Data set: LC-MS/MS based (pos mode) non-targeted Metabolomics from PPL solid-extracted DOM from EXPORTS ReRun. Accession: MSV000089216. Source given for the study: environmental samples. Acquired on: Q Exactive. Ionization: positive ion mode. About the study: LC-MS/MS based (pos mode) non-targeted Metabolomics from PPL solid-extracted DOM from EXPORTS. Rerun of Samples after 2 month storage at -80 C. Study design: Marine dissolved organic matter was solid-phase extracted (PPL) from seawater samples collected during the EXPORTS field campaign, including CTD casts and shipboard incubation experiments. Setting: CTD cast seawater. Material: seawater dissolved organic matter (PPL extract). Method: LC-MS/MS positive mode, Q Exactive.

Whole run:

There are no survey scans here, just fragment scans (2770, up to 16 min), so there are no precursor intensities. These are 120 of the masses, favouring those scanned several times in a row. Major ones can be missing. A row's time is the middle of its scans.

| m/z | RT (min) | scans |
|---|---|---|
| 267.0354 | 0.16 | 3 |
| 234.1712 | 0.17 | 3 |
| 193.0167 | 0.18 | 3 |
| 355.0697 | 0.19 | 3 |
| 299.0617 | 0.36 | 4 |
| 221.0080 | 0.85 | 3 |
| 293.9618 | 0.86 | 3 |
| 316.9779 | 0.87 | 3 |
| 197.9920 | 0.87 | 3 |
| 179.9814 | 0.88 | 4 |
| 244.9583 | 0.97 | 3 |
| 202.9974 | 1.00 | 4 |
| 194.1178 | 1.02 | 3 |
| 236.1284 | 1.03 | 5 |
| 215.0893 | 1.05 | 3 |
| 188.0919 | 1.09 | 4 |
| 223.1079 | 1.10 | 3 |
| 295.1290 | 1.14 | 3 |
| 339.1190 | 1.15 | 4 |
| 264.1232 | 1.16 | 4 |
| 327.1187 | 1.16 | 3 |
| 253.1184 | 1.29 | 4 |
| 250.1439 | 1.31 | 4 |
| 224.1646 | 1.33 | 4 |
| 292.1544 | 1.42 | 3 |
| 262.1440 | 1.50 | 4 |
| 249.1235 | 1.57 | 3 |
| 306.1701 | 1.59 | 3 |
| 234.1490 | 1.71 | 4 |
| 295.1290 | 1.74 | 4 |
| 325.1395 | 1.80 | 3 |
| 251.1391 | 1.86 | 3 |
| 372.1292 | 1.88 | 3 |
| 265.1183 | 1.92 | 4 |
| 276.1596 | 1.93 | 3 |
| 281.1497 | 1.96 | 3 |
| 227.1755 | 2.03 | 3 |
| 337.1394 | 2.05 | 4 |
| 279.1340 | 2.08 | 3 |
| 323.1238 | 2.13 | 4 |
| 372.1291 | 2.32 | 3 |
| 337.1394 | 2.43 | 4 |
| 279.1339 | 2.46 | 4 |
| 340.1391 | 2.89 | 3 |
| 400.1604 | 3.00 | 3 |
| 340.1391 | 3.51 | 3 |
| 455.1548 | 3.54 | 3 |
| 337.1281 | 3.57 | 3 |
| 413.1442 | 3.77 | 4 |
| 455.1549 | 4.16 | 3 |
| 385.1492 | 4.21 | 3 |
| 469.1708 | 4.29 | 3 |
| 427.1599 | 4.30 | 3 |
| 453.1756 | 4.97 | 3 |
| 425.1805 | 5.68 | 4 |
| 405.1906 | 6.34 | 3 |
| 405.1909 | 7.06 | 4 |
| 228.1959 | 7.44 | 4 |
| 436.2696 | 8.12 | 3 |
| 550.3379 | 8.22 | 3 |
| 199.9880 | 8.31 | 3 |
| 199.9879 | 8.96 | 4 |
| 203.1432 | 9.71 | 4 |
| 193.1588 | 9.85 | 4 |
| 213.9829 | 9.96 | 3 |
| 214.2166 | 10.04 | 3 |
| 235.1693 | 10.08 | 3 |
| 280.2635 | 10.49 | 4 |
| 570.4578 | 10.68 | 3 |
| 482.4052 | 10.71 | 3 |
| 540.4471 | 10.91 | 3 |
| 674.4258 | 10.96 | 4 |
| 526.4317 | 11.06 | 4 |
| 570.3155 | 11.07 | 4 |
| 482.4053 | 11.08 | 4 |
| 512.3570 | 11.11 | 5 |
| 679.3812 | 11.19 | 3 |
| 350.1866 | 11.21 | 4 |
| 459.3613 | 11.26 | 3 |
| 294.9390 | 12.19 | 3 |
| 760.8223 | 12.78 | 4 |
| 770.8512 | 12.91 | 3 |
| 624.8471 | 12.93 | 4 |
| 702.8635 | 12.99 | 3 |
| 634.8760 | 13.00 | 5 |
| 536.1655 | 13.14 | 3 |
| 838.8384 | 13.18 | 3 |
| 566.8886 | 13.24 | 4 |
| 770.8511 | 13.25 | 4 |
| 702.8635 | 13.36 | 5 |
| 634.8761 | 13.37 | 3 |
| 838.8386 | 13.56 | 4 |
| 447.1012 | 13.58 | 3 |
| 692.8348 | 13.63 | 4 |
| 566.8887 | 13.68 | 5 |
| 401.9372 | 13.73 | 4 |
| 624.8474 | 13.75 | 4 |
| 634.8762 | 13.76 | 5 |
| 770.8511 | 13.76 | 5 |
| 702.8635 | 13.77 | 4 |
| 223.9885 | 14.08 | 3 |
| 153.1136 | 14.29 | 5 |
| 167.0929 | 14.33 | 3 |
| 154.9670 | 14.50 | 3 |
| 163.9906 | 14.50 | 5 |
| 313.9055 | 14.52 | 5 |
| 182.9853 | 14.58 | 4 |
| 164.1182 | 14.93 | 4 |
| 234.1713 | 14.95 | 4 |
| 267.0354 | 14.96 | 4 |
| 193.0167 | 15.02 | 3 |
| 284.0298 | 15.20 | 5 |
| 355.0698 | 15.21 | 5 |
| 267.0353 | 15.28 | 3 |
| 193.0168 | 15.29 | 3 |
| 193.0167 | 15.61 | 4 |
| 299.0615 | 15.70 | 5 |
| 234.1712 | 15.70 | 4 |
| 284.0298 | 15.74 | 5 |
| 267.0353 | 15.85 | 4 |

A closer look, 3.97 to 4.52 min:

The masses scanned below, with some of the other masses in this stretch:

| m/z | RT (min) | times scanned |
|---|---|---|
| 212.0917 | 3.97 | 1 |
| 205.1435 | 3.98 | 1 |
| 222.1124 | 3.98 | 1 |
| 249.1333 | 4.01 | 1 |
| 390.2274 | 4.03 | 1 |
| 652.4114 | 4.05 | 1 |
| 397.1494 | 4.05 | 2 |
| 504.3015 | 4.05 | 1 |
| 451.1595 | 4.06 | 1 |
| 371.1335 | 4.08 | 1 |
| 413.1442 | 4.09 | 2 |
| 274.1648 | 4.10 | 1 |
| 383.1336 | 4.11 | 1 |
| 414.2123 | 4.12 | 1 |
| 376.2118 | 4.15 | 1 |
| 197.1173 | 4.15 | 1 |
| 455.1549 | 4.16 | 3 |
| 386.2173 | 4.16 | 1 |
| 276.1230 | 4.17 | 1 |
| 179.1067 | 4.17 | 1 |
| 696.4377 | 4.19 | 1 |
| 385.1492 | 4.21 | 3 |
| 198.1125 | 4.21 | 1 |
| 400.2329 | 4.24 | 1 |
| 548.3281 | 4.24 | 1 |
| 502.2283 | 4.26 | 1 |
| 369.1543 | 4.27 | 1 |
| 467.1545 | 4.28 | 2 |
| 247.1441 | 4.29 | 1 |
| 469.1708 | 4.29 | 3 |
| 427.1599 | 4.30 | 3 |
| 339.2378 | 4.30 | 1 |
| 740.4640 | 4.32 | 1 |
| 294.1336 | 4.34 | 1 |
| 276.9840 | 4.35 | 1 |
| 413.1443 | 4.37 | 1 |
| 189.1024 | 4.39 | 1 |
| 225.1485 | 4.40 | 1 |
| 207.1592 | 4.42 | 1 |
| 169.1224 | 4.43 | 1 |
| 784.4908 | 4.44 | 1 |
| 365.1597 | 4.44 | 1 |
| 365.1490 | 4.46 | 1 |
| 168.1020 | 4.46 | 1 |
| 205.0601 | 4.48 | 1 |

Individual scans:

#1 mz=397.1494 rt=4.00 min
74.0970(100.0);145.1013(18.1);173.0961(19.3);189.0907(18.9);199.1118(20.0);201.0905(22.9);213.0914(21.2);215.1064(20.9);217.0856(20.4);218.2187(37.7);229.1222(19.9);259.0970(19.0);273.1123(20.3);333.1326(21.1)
Tentative composition C19H25O9+.
Ranked candidates for C19H24O9 [M+H]+: CC(=O)OCC12C(C=C(C)C(=O)C1O)OC1C(O)C(OC(C)=O)C2(C)C12CO2, p=20%; CC1=CC2OC3C(OC(=O)CCC(=O)O)CC(C)(C34CO4)C2(CO)C(O)C1=O, p=15%; CC(=O)OCC12C(C=C(C)C(=O)C1O)OC1C(OC(C)=O)C(O)C2(C)C12CO2, p=7%; CC(=O)OC1C(=O)C(C)=CC2OC3C(O)C(OC(C)=O)C(C)(C34CO4)C21CO, p=3%; not listed, p=55%
Fragment ions: 145.1013 C11H13+; 173.0961 C12H13O+; 189.0907 C12H13O2+; 199.1118 C14H15O+ (C5H10O8 lost); 213.0914 C14H13O2+ (C5H12O7 lost); 229.1222 C15H17O2+ (C4H8O7 lost); 259.0970 C15H15O4+ (C4H10O5 lost); 273.1123 C16H17O4+ (C3H8O5 lost)

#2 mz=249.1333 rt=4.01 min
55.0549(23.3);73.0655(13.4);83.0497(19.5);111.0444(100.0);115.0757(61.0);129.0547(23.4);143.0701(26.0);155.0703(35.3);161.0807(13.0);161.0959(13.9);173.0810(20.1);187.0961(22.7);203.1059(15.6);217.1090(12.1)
Likely formula C11H20O6 ([M+H]+, ion C11H21O6+).
Fragment ions: 55.0549 C4H7+ (C7H14O6 lost); 73.0655 C4H9O+ (C7H12O5 lost); 83.0497 C5H7O+ (C6H14O5 lost); 111.0444 C6H7O2+; 115.0757 C6H11O2+ (C5H10O4 lost); 129.0547 C6H9O3+ (C5H12O3 lost); 143.0701 C7H11O3+ (C4H10O3 lost); 155.0703 C8H11O3+; 161.0807 C7H13O4+ (C4H8O2 lost); 173.0810 C8H13O4+ (C3H8O2 lost); 187.0961 C9H15O4+ (C2H6O2 lost)

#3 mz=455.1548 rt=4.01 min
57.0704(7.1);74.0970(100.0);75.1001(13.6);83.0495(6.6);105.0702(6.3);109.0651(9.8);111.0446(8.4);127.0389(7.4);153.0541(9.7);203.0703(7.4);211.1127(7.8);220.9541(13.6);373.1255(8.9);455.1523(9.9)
By mass alone: 111.0446 C6H7O2+, 109.0651 C7H9O+, 105.0702 C8H9+, 83.0495 C5H7O+, 74.0970 C4H12N+, 57.0704 C4H9+.

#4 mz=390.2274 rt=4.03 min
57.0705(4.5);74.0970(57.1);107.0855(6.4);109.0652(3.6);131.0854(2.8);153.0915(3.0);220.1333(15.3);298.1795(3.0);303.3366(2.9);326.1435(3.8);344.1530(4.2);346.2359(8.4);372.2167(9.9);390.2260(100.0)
Tentative formulas, best first: C22H32NO5+ 0.93. If C22H32NO5+: peaks explained: 220.1333 C13H18NO2+, 153.0915 C9H13O2+, 131.0854 C10H11+, 109.0652 C7H9O+, 107.0855 C8H11+, 74.0970 C4H12N+, 57.0705 C4H9+.

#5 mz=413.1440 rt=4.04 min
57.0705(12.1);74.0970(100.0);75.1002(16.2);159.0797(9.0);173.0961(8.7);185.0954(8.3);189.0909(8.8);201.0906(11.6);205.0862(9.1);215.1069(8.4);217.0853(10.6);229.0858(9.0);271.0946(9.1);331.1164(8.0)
Composition C19H25O10+; not identified further. A better scan would help confirm this. Some main peaks are unassigned, so the spectrum may be mixed.

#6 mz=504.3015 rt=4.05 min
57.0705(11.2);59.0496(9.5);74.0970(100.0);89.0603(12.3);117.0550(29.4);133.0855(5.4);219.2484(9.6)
Composition C21H46NO12+; not identified further.
Fragment ions: 57.0705 C4H9+; 59.0496 C3H7O+; 89.0603 C4H9O2+; 117.0550 C5H9O3+; 133.0855 C6H13O3+

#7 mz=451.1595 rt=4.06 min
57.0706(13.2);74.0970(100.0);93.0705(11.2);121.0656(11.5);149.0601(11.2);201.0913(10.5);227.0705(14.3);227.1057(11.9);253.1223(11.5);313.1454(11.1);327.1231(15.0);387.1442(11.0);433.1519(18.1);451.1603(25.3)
Precursor loses CH2O2 + H2O to 387.1442. By mass alone: 121.0656 C8H9O+, 93.0705 C7H9+, 74.0970 C4H12N+.

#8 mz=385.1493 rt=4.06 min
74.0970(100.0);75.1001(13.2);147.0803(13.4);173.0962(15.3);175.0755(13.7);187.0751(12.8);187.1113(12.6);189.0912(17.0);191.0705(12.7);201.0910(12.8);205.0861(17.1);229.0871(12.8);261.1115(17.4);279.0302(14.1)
Tentative composition C18H25O9+.
Fragment ions: 147.0803 C10H11O+; 173.0962 C12H13O+; 175.0755 C11H11O2+; 187.0751 C12H11O2+ (C6H14O7 lost); 189.0912 C12H13O2+ (C6H12O7 lost); 191.0705 C11H11O3+ (C7H14O6 lost); 201.0910 C13H13O2+ (C5H12O7 lost); 205.0861 C12H13O3+ (C6H12O6 lost)

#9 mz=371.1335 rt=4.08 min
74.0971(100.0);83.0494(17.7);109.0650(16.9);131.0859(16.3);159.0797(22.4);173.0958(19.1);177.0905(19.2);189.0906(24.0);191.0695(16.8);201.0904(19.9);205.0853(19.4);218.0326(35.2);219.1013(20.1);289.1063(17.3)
Tentative composition C17H23O9+. A better scan would help confirm this.

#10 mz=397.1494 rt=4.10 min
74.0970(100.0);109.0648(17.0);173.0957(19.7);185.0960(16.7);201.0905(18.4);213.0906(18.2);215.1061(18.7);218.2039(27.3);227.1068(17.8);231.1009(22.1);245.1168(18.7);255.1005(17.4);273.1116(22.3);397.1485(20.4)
Composition C19H25O9+; not identified further. A better scan would help confirm this.

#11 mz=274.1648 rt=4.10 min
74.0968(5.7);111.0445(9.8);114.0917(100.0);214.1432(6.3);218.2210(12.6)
Likely formula C13H23NO5 ([M+H]+, ion C13H24NO5+).
Ranked candidates for C13H23NO5 [M+H]+: O=C(O)CCCCCNC(=O)CCCCCC(=O)O (in silico), p=12%; 6-[(6-methoxy-6-oxohexyl)amino]-6-oxohexanoic acid, COC(=O)CCCCCNC(=O)CCCCC(=O)O, p=8%; NCCCCCC(=O)OC(=O)CCCCCC(=O)O (in silico), p=3%; not listed, p=77%
Fragment ions: 74.0968 C4H12N+; 111.0445 C6H7O2+ (C7H17NO3 lost); 114.0917 C6H12NO+ (C7H12O4 lost)

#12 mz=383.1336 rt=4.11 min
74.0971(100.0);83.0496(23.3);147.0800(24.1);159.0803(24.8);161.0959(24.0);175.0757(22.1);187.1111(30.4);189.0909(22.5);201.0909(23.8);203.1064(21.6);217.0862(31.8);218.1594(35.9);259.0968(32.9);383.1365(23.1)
Likely formula C18H22O9 ([M+H]+, ion C18H23O9+).
Fragment ions: 83.0496 C5H7O+; 147.0800 C10H11O+; 159.0803 C11H11O+; 161.0959 C11H13O+; 175.0757 C11H11O2+; 189.0909 C12H13O2+ (C6H10O7 lost); 201.0909 C13H13O2+ (C5H10O7 lost); 203.1064 C13H15O2+ (C5H8O7 lost); 217.0862 C13H13O3+ (C5H10O6 lost); 259.0968 C15H15O4+ (C3H8O5 lost); 383.1365 precursor

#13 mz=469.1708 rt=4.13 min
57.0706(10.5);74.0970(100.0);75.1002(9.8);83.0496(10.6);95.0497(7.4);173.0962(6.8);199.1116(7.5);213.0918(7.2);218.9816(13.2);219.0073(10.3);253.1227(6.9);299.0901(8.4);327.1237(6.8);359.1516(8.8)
By mass alone: 173.0962 C12H13O+, 95.0497 C6H7O+, 83.0496 C5H7O+, 74.0970 C4H12N+.

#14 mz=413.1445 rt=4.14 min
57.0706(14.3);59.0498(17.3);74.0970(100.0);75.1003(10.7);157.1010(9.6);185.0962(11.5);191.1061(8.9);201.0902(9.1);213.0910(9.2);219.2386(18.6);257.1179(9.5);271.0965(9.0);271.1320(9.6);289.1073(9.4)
Composition C19H25O10+; not identified further. A better scan would help confirm this. Some main peaks are unassigned, so the spectrum may be mixed.

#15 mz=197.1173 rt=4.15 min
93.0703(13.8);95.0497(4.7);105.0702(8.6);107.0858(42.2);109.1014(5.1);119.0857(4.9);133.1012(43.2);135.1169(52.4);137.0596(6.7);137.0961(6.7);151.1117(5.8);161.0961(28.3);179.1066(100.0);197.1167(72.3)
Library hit: Loliolide; C11H16O3; [M+H]+; CC1(C)CC(O)CC2(C)OC(=O)C=C12. Compound class: Organoheterocyclic compounds > Benzofurans.
Fragment ions: 93.0703 C7H9+ (C4H8O3 lost); 95.0497 C6H7O+ (C5H10O2 lost); 105.0702 C8H9+ (C3H8O3 lost); 107.0858 C8H11+ (C3H6O3 lost); 109.1014 C8H13+ (C3H4O3 lost); 119.0857 C9H11+ (C2H6O3 lost); 133.1012 C10H13+ (CH2O2 + H2O lost); 135.1169 C10H15+ (CH2O3 lost); 137.0596 C8H9O2+ (C3H8O lost); 137.0961 C9H13O+ (C2H4O2 lost); 151.1117 C10H15O+ (CH2O2 lost); 161.0961 C11H13O+ (2 H2O lost); 179.1066 C11H15O2+ (H2O lost); 197.1167 precursor

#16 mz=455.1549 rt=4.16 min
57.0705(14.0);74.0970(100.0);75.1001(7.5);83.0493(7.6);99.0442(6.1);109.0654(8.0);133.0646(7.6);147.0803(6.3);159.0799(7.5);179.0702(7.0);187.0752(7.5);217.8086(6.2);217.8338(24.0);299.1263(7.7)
By mass alone: 109.0654 C7H9O+, 99.0442 C5H7O2+, 83.0493 C5H7O+, 74.0970 C4H12N+, 57.0705 C4H9+.

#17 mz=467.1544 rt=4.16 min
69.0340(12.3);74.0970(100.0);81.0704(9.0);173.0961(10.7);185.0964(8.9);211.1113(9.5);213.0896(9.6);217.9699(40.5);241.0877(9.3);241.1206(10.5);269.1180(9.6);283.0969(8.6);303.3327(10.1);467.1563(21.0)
By mass alone: 81.0704 C6H9+, 74.0970 C4H12N+, 69.0340 C4H5O+.

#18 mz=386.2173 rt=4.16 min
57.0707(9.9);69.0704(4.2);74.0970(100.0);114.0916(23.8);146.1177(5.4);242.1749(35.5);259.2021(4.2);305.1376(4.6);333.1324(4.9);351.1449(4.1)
Tentative composition C19H32NO7+. This spectrum alone may not be enough to confirm it.
Fragment ions: 57.0707 C4H9+; 69.0704 C5H9+; 74.0970 C4H12N+; 114.0916 C6H12NO+; 146.1177 C7H16NO2+; 242.1749 C13H24NO3+ (C6H8O4 lost)

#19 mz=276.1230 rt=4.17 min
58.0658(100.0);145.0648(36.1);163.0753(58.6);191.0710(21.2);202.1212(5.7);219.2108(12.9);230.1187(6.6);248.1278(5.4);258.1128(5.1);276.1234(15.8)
Composition C15H18NO4+; not identified further. Likely class: Carboxylic acids and derivatives.
Fragment ions: 58.0658 C3H8N+; 145.0648 C10H9O+ (C5H9NO3 lost); 163.0753 C10H11O2+ (C5H7NO2 lost); 191.0710 C11H11O3+ (C4H7NO lost); 230.1187 C14H16NO2+ (CH2O2 lost); 258.1128 C15H16NO3+ (H2O lost); 276.1234 precursor

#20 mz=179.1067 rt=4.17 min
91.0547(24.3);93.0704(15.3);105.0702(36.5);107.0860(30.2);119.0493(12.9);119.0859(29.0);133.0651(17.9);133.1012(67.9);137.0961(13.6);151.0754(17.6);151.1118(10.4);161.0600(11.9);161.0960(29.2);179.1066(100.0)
Comes out with scan 15, and the two masses fit one molecule, C11H16O3, as [M+H]+ there and [M+H-H2O]+ here. So this ion is probably C11H15O2+.
Fragment ions: 91.0547 C7H7+ (C4H8O2 lost); 93.0704 C7H9+ (C4H6O2 lost); 105.0702 C8H9+ (C3H6O2 lost); 107.0860 C8H11+ (C3H4O2 lost); 119.0493 C8H7O+ (C3H8O lost); 119.0859 C9H11+ (C2H4O2 lost); 133.0651 C9H9O+ (C2H6O lost); 133.1012 C10H13+ (CH2O2 lost); 137.0961 C9H13O+ (C2H2O lost); 151.0754 C9H11O2+ (C2H4 lost); 151.1118 C10H15O+ (CO lost); 161.0960 C11H13O+ (H2O lost); 179.1066 precursor

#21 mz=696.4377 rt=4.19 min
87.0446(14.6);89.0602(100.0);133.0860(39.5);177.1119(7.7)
[M+NH4]+ of C30H62O16, probably HO-PEG15-OH, OCCOCCOCCOCCOCCOCCOCCOCCOCCOCCOCCOCCOCCOCCOCCO. Likely class: Organooxygen compounds.
Ranked candidates for C30H62O16 [M+NH4]+: HO-PEG15-OH, OCCOCCOCCOCCOCCOCCOCCOCCOCCOCCOCCOCCOCCOCCOCCO, p=89%; not listed, p=11%
Fragment ions: 87.0446 C4H7O2+; 89.0602 C4H9O2+ from *CCOCCO; 133.0860 C6H13O3+ from *CCOCCOCCO; 177.1119 C8H17O4+ from *CCOCCOCCOCCO

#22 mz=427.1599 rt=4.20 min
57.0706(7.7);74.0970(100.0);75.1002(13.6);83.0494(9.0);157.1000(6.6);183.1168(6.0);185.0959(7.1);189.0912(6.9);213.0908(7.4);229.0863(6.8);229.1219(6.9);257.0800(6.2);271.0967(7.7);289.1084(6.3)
Composition C20H27O10+; not identified further. This ion alone may not settle the call. Some main peaks are unassigned, so the spectrum may be mixed.

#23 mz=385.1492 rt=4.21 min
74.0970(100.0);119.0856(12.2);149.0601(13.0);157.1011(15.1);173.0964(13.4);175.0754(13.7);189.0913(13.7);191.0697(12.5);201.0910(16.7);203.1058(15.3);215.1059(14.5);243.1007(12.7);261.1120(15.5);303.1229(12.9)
Likely formula C18H24O9 ([M+H]+, ion C18H25O9+).

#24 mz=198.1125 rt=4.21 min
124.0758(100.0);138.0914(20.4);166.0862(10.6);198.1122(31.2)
Likely formula C10H15NO3 ([M+H]+, ion C10H16NO3+).
Fragment ions: 124.0758 C7H10NO+ (C3H6O2 lost); 138.0914 C8H12NO+ (C2H4O2 lost); 166.0862 C9H12NO2+ (CH4O lost); 198.1122 precursor

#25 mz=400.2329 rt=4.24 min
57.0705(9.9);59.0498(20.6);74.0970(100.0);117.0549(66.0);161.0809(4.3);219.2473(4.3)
Tentative composition C20H34NO7+.
Fragment ions: 57.0705 C4H9+; 59.0498 C3H7O+; 117.0549 C5H9O3+; 161.0809 C7H13O4+

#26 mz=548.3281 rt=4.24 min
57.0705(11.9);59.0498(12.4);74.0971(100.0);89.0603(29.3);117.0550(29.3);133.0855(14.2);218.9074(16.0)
Composition C23H50NO13+; not identified further.
Fragment ions: 57.0705 C4H9+; 59.0498 C3H7O+; 89.0603 C4H9O2+; 117.0550 C5H9O3+; 133.0855 C6H13O3+

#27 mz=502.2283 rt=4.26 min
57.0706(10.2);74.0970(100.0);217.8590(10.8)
Tentative formulas, best first: C23H36NO11+ 0.31. By mass alone: 74.0970 C4H12N+.

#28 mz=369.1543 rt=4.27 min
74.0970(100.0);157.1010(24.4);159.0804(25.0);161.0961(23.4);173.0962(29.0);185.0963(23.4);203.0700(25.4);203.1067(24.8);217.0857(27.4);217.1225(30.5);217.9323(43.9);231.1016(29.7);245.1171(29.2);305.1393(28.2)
Tentative composition C18H25O8+.
Ranked candidates for C18H24O8 [M+H]+: CC(=O)OC1CC(O)C2OC3C=C(C)C(=O)C(O)C3(CO)C1(C)C21CO1, p=20%; CC1=CC2OC3C(OC(=O)C(C)O)CC(C)(C34CO4)C2(CO)C(O)C1=O, p=6%; C=C1C(=O)OC2C(OC(C)=O)CC3C(O)CC(O)C3(C)C(OC(C)=O)C12, p=3%; not listed, p=71%
Fragment ions: 157.1010 C12H13+; 159.0804 C11H11O+; 161.0961 C11H13O+; 173.0962 C12H13O+ (C6H12O7 lost); 185.0963 C13H13O+ (C5H12O7 lost); 203.0700 C12H11O3+ (C6H14O5 lost); 203.1067 C13H15O2+ (C5H10O6 lost); 217.0857 C13H13O3+ (C5H12O5 lost); 217.1225 C14H17O2+ (C4H8O6 lost); 231.1016 C14H15O3+ (C4H10O5 lost); 245.1171 C15H17O3+ (C3H8O5 lost); 305.1393 C17H21O5+ (CH2O2 + H2O lost)

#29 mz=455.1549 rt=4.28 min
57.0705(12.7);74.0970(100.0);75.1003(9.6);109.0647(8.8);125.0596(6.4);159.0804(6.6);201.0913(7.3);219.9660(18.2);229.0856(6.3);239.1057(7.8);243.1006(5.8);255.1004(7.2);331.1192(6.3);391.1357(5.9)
By mass alone: 125.0596 C7H9O2+, 74.0970 C4H12N+, 57.0705 C4H9+.

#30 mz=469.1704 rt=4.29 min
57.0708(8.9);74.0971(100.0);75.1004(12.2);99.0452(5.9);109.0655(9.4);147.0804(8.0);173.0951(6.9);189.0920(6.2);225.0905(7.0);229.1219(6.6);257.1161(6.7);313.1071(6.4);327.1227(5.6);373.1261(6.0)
By mass alone: 109.0655 C7H9O+, 74.0971 C4H12N+.

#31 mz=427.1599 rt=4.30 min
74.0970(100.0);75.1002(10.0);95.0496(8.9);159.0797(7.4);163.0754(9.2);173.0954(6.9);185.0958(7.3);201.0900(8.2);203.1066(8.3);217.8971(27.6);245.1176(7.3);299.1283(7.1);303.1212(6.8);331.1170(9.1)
Composition C20H27O10+; not identified further. A better scan would help confirm this. Some main peaks are unassigned, so the spectrum may be mixed.

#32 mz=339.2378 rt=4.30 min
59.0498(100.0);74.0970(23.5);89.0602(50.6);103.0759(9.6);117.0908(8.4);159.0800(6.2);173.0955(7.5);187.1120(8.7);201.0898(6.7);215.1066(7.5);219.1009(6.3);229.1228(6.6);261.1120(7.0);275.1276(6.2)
Likely formula C16H34O7 ([M+H]+, ion C16H35O7+). Likely class: Organooxygen compounds.
Fragment ions: 59.0498 C3H7O+; 89.0602 C4H9O2+; 103.0759 C5H11O2+; 117.0908 C6H13O2+; 159.0800 C11H11O+

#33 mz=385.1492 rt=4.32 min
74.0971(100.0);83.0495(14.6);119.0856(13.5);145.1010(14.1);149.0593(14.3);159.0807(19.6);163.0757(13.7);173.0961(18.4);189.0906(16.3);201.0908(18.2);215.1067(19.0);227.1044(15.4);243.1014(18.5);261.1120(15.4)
Tentative composition C18H25O9+.
Fragment ions: 83.0495 C5H7O+; 119.0856 C9H11+; 145.1010 C11H13+; 149.0593 C9H9O2+; 159.0807 C11H11O+; 163.0757 C10H11O2+; 173.0961 C12H13O+; 201.0908 C13H13O2+ (C5H12O7 lost); 215.1067 C14H15O2+ (C4H10O7 lost); 243.1014 C15H15O3+

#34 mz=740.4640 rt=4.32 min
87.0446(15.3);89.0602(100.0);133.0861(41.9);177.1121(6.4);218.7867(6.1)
[M+NH4]+ of C32H66O17, probably HO-PEG16-OH, OCCOCCOCCOCCOCCOCCOCCOCCOCCOCCOCCOCCOCCOCCOCCOCCO. Likely class: Organooxygen compounds.
Ranked candidates for C32H66O17 [M+NH4]+: HO-PEG16-OH, OCCOCCOCCOCCOCCOCCOCCOCCOCCOCCOCCOCCOCCOCCOCCOCCO, p=83%; not listed, p=17%
Fragment ions: 87.0446 C4H7O2+; 89.0602 C4H9O2+ from *CCOCCO; 133.0861 C6H13O3+ from *CCOCCOCCO; 177.1121 C8H17O4+ from *CCOCCOCCOCCO

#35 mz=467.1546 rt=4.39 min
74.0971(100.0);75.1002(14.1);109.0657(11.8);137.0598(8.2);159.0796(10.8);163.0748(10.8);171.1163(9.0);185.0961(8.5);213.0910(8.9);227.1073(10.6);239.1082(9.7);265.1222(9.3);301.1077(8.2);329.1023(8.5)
By mass alone: 74.0971 C4H12N+.

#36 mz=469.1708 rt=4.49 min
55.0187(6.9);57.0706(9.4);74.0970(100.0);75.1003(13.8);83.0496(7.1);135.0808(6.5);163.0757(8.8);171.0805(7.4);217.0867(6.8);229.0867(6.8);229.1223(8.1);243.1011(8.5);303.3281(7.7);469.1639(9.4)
By mass alone: 135.0808 C9H11O+, 83.0496 C5H7O+, 74.0970 C4H12N+.

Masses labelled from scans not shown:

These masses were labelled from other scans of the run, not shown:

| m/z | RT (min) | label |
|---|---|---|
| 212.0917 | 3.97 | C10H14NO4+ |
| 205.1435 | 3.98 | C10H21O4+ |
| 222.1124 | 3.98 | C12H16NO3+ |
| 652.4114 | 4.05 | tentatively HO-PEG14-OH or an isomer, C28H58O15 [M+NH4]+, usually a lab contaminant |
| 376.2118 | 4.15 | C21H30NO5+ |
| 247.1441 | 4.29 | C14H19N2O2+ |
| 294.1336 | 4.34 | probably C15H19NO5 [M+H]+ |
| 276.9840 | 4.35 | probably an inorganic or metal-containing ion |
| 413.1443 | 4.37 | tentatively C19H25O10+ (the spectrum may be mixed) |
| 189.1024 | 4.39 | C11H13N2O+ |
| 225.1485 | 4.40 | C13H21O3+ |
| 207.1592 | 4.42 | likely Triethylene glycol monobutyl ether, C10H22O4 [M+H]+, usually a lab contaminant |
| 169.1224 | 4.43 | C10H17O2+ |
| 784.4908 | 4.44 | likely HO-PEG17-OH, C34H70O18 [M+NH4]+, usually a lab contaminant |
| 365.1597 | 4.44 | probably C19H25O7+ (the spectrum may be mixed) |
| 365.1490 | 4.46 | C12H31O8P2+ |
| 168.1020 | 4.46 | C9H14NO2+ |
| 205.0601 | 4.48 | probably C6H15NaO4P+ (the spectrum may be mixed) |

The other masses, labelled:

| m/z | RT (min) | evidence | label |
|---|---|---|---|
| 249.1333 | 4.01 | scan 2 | probably C11H20O6 [M+H]+ |
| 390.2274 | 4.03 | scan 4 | not assigned |
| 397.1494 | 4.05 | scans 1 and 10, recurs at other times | tentatively C19H25O9+ (perhaps background, or a peak's tail) |
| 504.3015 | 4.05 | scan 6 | C21H46NO12+, in a PEG-type series, so probably a contaminant |
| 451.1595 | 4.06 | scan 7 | not assigned |
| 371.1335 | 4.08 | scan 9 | tentatively C17H23O9+ |
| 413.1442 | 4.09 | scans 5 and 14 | probably C19H25O10+ (the spectrum may be mixed) |
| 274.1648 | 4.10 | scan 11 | probably C13H23NO5 [M+H]+ |
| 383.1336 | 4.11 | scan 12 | probably C18H22O9 [M+H]+ |
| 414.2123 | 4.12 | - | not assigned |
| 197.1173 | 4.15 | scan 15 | putatively Loliolide, C11H16O3 [M+H]+ |
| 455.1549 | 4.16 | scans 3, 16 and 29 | not assigned |
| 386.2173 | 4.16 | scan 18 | tentatively C19H32NO7+ |
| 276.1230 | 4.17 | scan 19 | C15H18NO4+ |
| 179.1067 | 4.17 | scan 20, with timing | probably [M+H-H2O]+ of the molecule that gives 197.1173 (putatively Loliolide) |
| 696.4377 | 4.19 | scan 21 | likely HO-PEG15-OH, C30H62O16 [M+NH4]+, usually a lab contaminant |
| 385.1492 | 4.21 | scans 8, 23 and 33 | probably C18H24O9 [M+H]+ |
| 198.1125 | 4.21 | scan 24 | probably C10H15NO3 [M+H]+ |
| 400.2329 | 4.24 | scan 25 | tentatively C20H34NO7+ |
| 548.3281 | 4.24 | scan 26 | C23H50NO13+, in a PEG-type series, so probably a contaminant |
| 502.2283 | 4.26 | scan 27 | not assigned |
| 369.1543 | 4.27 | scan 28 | tentatively C18H25O8+ |
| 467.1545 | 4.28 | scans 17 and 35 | not assigned |
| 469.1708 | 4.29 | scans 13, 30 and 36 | not assigned |
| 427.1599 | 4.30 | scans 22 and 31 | probably C20H27O10+ (the spectrum may be mixed) |
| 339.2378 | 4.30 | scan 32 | probably C16H34O7 [M+H]+ |
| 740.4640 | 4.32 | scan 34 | likely HO-PEG16-OH, C32H66O17 [M+NH4]+, usually a lab contaminant |

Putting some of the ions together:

- At 4.15 min, 2 masses probably come from one molecule, putatively Loliolide (C11H16O3): 197.1173 [M+H]+ and 179.1067 [M+H-H2O]+.